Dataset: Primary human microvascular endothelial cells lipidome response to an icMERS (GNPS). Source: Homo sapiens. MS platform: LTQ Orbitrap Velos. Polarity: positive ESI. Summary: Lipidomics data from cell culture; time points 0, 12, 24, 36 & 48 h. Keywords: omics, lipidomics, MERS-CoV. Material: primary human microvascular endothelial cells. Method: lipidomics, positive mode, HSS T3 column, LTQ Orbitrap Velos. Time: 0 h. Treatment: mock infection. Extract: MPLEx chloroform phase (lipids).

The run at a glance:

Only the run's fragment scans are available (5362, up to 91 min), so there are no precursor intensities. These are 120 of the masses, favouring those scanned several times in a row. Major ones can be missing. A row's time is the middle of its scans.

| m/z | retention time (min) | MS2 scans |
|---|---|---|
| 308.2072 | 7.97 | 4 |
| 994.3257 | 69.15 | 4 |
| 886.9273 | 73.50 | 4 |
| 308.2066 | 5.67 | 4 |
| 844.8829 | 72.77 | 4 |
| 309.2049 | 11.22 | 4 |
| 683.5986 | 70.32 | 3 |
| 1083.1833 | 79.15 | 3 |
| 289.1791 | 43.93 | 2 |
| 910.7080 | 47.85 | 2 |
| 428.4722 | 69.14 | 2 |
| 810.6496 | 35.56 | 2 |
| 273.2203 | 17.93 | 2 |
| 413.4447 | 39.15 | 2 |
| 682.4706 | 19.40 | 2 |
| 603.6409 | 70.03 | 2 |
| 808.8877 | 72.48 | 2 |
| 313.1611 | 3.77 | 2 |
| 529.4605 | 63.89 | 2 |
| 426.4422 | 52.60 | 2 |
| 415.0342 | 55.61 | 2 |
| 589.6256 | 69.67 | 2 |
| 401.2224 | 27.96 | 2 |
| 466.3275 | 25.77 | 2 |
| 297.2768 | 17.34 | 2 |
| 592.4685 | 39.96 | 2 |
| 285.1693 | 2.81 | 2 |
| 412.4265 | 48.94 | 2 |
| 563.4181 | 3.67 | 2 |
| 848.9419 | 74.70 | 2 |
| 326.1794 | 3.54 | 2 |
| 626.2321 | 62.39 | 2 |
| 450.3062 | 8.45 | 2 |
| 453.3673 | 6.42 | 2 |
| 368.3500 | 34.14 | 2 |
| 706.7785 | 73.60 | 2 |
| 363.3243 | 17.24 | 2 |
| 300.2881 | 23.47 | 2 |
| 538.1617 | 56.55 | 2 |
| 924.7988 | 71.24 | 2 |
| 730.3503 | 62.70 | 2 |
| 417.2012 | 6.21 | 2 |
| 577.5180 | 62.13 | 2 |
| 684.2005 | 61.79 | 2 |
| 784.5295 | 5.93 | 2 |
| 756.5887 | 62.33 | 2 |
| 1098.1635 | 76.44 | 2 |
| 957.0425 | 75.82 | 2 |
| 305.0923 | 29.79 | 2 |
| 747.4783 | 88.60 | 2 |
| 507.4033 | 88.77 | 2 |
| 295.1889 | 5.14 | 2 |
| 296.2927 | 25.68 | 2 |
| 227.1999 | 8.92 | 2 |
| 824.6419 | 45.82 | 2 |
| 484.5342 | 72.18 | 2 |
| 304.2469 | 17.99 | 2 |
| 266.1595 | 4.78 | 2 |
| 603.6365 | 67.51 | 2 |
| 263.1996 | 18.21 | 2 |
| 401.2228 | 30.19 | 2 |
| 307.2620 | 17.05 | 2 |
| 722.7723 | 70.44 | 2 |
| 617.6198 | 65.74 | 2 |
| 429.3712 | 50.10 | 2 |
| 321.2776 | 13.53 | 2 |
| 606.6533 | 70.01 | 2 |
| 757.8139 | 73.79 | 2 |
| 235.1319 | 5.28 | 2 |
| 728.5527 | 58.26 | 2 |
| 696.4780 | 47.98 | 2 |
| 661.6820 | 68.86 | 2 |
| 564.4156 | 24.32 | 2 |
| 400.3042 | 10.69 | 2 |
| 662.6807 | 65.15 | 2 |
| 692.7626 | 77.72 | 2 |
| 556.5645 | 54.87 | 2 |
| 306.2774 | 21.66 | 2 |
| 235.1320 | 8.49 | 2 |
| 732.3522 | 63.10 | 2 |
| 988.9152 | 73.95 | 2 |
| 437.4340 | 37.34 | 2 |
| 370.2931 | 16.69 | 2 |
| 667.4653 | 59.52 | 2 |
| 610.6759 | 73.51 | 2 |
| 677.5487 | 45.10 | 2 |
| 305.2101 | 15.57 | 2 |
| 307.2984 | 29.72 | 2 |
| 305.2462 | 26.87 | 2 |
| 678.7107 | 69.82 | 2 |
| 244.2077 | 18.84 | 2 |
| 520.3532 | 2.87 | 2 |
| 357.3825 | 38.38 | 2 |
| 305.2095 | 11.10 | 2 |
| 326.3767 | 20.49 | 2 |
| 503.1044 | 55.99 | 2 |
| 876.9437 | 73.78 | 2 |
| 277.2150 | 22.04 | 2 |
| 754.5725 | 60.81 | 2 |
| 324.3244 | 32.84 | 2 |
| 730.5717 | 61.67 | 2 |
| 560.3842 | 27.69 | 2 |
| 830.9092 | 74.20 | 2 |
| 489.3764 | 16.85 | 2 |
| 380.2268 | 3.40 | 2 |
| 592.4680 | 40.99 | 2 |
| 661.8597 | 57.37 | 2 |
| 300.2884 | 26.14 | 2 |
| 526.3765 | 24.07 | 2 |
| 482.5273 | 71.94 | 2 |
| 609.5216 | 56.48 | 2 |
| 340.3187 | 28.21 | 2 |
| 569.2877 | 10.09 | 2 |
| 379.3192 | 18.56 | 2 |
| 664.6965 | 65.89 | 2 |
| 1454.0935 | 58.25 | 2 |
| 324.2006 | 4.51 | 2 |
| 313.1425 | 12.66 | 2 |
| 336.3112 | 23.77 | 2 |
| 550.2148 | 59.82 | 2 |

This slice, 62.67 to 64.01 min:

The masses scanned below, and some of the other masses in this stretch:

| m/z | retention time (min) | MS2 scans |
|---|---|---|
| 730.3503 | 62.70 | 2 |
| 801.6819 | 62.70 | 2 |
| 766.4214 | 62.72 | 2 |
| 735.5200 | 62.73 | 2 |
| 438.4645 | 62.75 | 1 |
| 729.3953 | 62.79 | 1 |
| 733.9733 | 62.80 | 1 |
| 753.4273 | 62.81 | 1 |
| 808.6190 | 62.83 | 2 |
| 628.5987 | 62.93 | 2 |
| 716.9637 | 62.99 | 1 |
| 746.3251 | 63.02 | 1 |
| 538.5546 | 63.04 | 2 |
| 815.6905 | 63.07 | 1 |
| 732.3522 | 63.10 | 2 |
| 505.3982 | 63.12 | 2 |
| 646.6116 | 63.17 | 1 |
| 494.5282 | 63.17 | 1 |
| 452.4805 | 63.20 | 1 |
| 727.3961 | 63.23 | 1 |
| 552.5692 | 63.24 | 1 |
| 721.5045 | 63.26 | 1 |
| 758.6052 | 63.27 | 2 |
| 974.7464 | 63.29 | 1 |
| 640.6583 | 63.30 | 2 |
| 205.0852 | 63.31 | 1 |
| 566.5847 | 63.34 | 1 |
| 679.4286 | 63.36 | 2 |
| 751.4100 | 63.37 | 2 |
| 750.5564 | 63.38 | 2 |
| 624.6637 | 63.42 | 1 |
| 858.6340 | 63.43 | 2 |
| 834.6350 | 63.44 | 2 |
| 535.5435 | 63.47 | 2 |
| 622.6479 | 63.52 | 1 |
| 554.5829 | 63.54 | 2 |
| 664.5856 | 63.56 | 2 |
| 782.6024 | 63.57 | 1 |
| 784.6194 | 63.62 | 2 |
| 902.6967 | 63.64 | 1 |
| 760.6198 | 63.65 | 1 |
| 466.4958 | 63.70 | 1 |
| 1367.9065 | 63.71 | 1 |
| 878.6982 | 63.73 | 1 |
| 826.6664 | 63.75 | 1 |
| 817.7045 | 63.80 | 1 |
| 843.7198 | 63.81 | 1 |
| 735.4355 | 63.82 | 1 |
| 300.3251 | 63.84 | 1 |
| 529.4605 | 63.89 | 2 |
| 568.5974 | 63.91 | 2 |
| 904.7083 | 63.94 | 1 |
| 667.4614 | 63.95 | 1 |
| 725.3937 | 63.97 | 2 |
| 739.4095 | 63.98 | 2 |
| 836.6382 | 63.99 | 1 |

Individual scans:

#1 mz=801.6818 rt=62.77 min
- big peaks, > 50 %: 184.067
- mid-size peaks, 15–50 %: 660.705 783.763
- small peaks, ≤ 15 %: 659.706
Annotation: Tentative composition C46H94N2O6P+. Much of the strong signal is not assigned to this ion.

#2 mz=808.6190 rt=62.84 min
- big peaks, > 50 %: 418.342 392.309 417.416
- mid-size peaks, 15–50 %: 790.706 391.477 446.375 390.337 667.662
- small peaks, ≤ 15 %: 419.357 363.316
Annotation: Tentative composition C47H87NO7P+. (p = 0.58).
Peak assignments: 390.337 C25H44NO2+; 418.342 C23H49NO3P+; 446.375 C25H53NO3P+; 667.662 C46H85NO+•

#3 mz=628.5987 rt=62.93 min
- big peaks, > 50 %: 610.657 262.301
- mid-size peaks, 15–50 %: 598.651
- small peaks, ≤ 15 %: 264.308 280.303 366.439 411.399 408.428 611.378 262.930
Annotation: Ion formula C42H78NO2+; adduct and structure open. This scan alone may not settle the call. Much of the strong signal is not assigned to this ion.

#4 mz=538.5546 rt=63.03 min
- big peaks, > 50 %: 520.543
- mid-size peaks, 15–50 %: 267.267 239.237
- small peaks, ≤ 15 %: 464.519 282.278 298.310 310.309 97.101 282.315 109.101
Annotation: Ion C35H72NO2+, likely [M+H]+ of C35H71NO2; structure open. (p = 0.85).
Peak assignments: 97.101 C7H13+; 109.101 C8H13+; 239.237 C16H31O+; 267.267 C18H35O+; 282.278 C18H36NO+; 282.315 C19H40N+; 298.310 C19H40NO+; 310.309 C20H40NO+; 464.519 C32H66N+ loss of C3H6O2; 520.543 C35H70NO+ loss of H2O
Structure candidates for C35H71NO2 [M+H]+, most likely first: 2-(heptadecylamino)octadec-4-ene-1,3-diol, CCCCCCCCCCCCCC=CC(O)C(CO)NCCCCCCCCCCCCCCCCC 0.14; not listed 0.86

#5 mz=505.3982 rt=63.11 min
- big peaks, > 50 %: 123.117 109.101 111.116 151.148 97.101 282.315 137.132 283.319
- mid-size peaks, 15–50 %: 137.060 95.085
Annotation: Tentative formulas, best first: C30H53N2O4+, score 0.61. Top candidate: [M+H]+ of C30H52N2O4. Assuming C30H53N2O4+: fragment formulas: 282.315 C19H40N+, 151.148 C11H19+, 137.132 C10H17+, 137.060 C8H9O2+, 123.117 C9H15+, 111.116 C8H15+, 109.101 C8H13+, 97.101 C7H13+, 95.085 C7H11+.

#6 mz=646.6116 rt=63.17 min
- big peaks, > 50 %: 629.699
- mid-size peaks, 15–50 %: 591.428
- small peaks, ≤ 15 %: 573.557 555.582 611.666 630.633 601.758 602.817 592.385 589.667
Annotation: Tentative composition C42H80NO3+. This scan alone may not settle the call. Much of the strong signal is not assigned to this ion.

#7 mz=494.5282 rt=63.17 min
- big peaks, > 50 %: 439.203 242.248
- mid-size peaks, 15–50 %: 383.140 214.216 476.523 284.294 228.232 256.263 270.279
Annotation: Tentative composition C33H68NO+. This scan alone may not settle the call. (p = 0.86).
Peak assignments: 214.216 C13H28NO+; 228.232 C14H30NO+; 242.248 C15H32NO+; 256.263 C16H34NO+; 270.279 C17H36NO+; 284.294 C18H38NO+

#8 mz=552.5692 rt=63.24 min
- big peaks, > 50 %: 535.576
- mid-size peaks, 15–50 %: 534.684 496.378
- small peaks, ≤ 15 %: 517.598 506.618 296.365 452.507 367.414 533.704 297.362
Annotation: Tentative composition C36H74NO2+.

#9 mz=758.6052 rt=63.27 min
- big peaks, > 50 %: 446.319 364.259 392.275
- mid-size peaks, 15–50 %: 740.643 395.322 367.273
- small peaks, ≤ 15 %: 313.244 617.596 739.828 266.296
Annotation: Tentative composition C43H85NO7P+. This scan alone may not settle the call.

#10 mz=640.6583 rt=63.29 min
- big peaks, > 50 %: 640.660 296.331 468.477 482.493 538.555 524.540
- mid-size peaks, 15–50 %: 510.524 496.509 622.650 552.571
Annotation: Tentative composition C41H86NO3+. Another ion of the same compound would help confirm this. (p = 0.64).
Peak assignments: 296.331 C20H42N+; 468.477 C30H62NO2+ loss of C11H24O; 482.493 C31H64NO2+ loss of C10H22O; 496.509 C32H66NO2+ loss of C9H20O; 510.524 C33H68NO2+ loss of C8H18O; 524.540 C34H70NO2+ loss of C7H16O; 538.555 C35H72NO2+ loss of C6H14O; 552.571 C36H74NO2+ loss of C5H12O; 622.650 C41H84NO2+ loss of H2O; 640.660 C41H86NO3+ (precursor)

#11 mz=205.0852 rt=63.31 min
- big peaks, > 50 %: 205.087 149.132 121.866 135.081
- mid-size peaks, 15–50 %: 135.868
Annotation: Tentative composition C12H13O3+. This scan alone may not settle the call.

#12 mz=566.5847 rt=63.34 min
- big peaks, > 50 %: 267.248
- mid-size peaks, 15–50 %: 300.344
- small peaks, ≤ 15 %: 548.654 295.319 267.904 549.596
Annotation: Tentative composition C37H76NO2+. This scan alone may not settle the call. Much of the strong signal is not assigned to this ion.

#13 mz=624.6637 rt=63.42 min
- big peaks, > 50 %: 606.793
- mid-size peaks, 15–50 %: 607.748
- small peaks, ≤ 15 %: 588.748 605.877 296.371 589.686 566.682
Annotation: Tentative composition C41H86NO2+. This scan alone may not settle the call.

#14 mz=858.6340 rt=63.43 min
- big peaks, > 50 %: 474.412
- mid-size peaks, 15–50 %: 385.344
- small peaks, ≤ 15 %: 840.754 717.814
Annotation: Ion formula C51H89NO7P+; adduct and structure open. This scan alone may not settle the call.

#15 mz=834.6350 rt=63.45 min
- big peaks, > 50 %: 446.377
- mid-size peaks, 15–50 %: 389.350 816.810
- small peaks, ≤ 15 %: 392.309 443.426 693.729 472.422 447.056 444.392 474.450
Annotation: Ion formula C49H89NO7P+; adduct and structure open. (p = 0.96). Class: Glycerophospholipids. This scan alone may not settle the call.
Peak assignments: 443.426 C31H55O+

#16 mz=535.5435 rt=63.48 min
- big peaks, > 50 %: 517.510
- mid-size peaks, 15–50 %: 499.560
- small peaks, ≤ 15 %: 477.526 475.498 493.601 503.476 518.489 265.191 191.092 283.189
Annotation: Tentative composition C36H71O2+. This scan alone may not settle the call.

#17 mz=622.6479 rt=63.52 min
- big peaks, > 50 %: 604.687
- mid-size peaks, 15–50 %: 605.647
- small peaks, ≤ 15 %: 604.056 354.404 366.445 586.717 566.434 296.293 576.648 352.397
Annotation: Tentative composition C41H84NO2+. This scan alone may not settle the call.

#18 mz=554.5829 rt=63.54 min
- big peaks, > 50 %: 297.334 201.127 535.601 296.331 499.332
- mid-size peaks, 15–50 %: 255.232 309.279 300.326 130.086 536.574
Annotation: Tentative composition C36H76NO2+. This scan alone may not settle the call.

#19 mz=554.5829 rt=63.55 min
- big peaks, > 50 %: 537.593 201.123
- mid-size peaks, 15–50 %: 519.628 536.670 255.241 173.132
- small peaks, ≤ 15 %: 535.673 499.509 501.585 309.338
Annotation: Tentative composition C36H76NO2+. This scan alone may not settle the call.

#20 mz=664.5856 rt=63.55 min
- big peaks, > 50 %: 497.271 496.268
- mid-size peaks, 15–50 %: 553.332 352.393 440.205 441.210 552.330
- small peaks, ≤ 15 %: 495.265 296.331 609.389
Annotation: Tentative composition C41H78NO5+. This scan alone may not settle the call. Much of the strong signal is not assigned to this ion.

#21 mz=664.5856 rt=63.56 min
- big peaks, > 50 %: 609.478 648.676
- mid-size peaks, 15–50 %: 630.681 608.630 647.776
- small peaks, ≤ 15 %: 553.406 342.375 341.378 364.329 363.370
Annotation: Tentative composition C41H78NO5+. This scan alone may not settle the call. Much of the strong signal is not assigned to this ion.

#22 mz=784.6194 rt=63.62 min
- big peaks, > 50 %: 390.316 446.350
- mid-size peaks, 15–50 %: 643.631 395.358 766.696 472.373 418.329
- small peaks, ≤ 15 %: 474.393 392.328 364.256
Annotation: Tentative composition C45H87NO7P+. (p = 0.77). Class: Glycerophospholipids.
Peak assignments: 390.316 C28H40N+; 392.328 C21H47NO3P+; 418.329 C26H44NO3+; 474.393 C30H52NO3+

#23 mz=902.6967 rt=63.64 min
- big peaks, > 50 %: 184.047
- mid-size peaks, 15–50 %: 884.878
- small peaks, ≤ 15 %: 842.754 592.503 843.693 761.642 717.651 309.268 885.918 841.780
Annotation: Tentative composition C54H97NO7P+. This scan alone may not settle the call.

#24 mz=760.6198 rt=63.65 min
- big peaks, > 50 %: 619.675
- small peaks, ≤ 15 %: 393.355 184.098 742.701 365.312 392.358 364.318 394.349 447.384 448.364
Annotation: Ion formula C43H87NO7P+; adduct and structure open. This scan alone may not settle the call. Much of the strong signal is not assigned to this ion.

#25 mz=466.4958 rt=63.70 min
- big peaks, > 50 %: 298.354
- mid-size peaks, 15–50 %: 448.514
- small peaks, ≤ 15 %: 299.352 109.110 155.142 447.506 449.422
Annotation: Tentative composition C31H64NO+. This scan alone may not settle the call.

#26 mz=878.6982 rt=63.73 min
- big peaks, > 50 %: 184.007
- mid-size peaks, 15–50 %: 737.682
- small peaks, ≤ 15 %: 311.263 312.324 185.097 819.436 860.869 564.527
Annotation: Tentatively the lipid PA O-49:6 (C52H93O7P, [M+NH4]+). (p = 0.51).
Peak assignments: 312.324 C20H42NO+; 737.682 C50H89O3+ loss of C2H8NO4P

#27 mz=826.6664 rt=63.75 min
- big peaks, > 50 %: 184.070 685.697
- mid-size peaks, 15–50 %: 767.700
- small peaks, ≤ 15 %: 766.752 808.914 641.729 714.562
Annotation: Tentative composition C48H93NO7P+.

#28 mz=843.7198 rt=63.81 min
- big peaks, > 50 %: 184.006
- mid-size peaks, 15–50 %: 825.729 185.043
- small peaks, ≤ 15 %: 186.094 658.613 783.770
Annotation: Tentative composition C49H98N2O6P+. What was isolated is the M+2 isotope of that ion.

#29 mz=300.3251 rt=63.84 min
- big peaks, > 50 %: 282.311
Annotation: Ion formula C19H42NO+; adduct and structure open. This scan alone may not settle the call.

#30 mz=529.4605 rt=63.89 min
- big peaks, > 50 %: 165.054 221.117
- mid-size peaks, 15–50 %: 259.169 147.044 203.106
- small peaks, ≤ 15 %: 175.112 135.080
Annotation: [M+H]+ of C35H60O3; a weak lead is CCCCCCCCCCCCCCCCCCOC(=O)C=Cc1cc(C(C)(C)C)c(O)c(C(C)(C)C)c1 or something close to it. (p = 0.70). Class: Fatty Acyls.
Peak assignments: 147.044 C9H7O2+; 165.054 C9H9O3+; 175.112 C12H15O+; 203.106 C13H15O2+; 221.117 C13H17O3+; 259.169 C17H23O2+

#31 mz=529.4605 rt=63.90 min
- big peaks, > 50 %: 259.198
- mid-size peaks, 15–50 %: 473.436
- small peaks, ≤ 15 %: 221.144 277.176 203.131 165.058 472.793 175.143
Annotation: Ion formula C35H61O3+; adduct and structure open. This scan alone may not settle the call. Much of the strong signal is not assigned to this ion.

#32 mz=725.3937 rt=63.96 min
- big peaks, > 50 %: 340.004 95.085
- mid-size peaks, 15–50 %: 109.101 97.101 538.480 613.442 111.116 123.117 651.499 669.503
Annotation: Small ions: 123.117 C9H15+, 111.116 C8H15+, 109.101 C8H13+, 97.101 C7H13+, 95.085 C7H11+.

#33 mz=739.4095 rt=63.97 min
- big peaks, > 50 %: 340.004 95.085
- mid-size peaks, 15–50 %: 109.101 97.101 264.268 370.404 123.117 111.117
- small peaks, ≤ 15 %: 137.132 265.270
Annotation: Small ions: 137.132 C10H17+, 123.117 C9H15+, 111.117 C8H15+, 109.101 C8H13+, 97.101 C7H13+, 95.085 C7H11+.

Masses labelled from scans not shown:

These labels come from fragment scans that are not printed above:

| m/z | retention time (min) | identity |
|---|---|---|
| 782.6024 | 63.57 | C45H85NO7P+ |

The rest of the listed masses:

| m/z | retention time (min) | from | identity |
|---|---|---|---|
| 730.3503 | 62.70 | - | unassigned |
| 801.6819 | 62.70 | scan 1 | tentatively C46H94N2O6P+ (the spectrum may be mixed) |
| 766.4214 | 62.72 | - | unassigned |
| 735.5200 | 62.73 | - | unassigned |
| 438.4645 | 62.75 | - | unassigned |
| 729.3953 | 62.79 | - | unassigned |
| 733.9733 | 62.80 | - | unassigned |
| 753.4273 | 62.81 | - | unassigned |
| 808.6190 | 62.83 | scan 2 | tentatively C47H87NO7P+ |
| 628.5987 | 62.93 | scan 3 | probably C42H78NO2+ (the spectrum may be mixed) |
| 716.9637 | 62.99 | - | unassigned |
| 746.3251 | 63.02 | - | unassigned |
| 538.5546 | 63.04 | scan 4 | probably C35H71NO2 [M+H]+ |
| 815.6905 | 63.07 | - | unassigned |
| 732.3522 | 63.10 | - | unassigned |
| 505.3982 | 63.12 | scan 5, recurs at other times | unassigned (perhaps background, or a peak's tail) |
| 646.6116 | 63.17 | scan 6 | tentatively C42H80NO3+ (the spectrum may be mixed) |
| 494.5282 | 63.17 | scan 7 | tentatively C33H68NO+ |
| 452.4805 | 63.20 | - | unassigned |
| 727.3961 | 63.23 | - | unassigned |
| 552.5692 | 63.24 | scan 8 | tentatively C36H74NO2+ |
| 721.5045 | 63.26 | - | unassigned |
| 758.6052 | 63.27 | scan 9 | tentatively C43H85NO7P+ |
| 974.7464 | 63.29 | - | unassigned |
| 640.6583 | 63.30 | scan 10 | tentatively C41H86NO3+ |
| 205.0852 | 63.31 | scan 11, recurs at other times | tentatively C12H13O3+ (perhaps background, or a peak's tail) |
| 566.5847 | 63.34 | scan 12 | tentatively C37H76NO2+ (the spectrum may be mixed) |
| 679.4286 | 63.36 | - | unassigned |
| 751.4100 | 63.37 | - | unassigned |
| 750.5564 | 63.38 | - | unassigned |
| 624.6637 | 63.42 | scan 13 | tentatively C41H86NO2+ |
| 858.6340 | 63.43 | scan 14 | probably C51H89NO7P+ |
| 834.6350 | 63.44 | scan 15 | probably C49H89NO7P+ |
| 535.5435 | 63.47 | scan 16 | tentatively C36H71O2+ |
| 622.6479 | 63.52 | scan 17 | tentatively C41H84NO2+ |
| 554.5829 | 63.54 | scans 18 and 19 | tentatively C36H76NO2+ |
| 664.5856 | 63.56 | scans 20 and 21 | tentatively C41H78NO5+ (the spectrum may be mixed) |
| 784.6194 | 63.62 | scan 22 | tentatively C45H87NO7P+ |
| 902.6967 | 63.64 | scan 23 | tentatively C54H97NO7P+ |
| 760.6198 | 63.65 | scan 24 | probably C43H87NO7P+ (the spectrum may be mixed) |
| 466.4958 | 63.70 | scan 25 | tentatively C31H64NO+ |
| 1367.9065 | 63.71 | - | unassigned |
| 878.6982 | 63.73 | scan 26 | tentatively PA O-49:6, C52H93O7P [M+NH4]+ |
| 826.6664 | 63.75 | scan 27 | tentatively C48H93NO7P+ |
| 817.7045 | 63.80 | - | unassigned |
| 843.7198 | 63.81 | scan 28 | perhaps an isotope peak of C49H98N2O6P+ |
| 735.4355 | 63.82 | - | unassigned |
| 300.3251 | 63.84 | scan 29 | probably C19H42NO+ |
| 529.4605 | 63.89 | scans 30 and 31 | tentatively CCCCCCCCCCCCCCCCCCOC(=O)C=Cc1cc(C(C)(C)C)c(O)c(C(C)(C)C)c1 or an isomer, C35H60O3 [M+H]+, usually a lab contaminant |
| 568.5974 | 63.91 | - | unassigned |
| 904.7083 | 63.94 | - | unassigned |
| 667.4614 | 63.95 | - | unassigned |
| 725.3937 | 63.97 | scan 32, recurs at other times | unassigned (perhaps background, or a peak's tail) |
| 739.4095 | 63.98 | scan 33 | unassigned |
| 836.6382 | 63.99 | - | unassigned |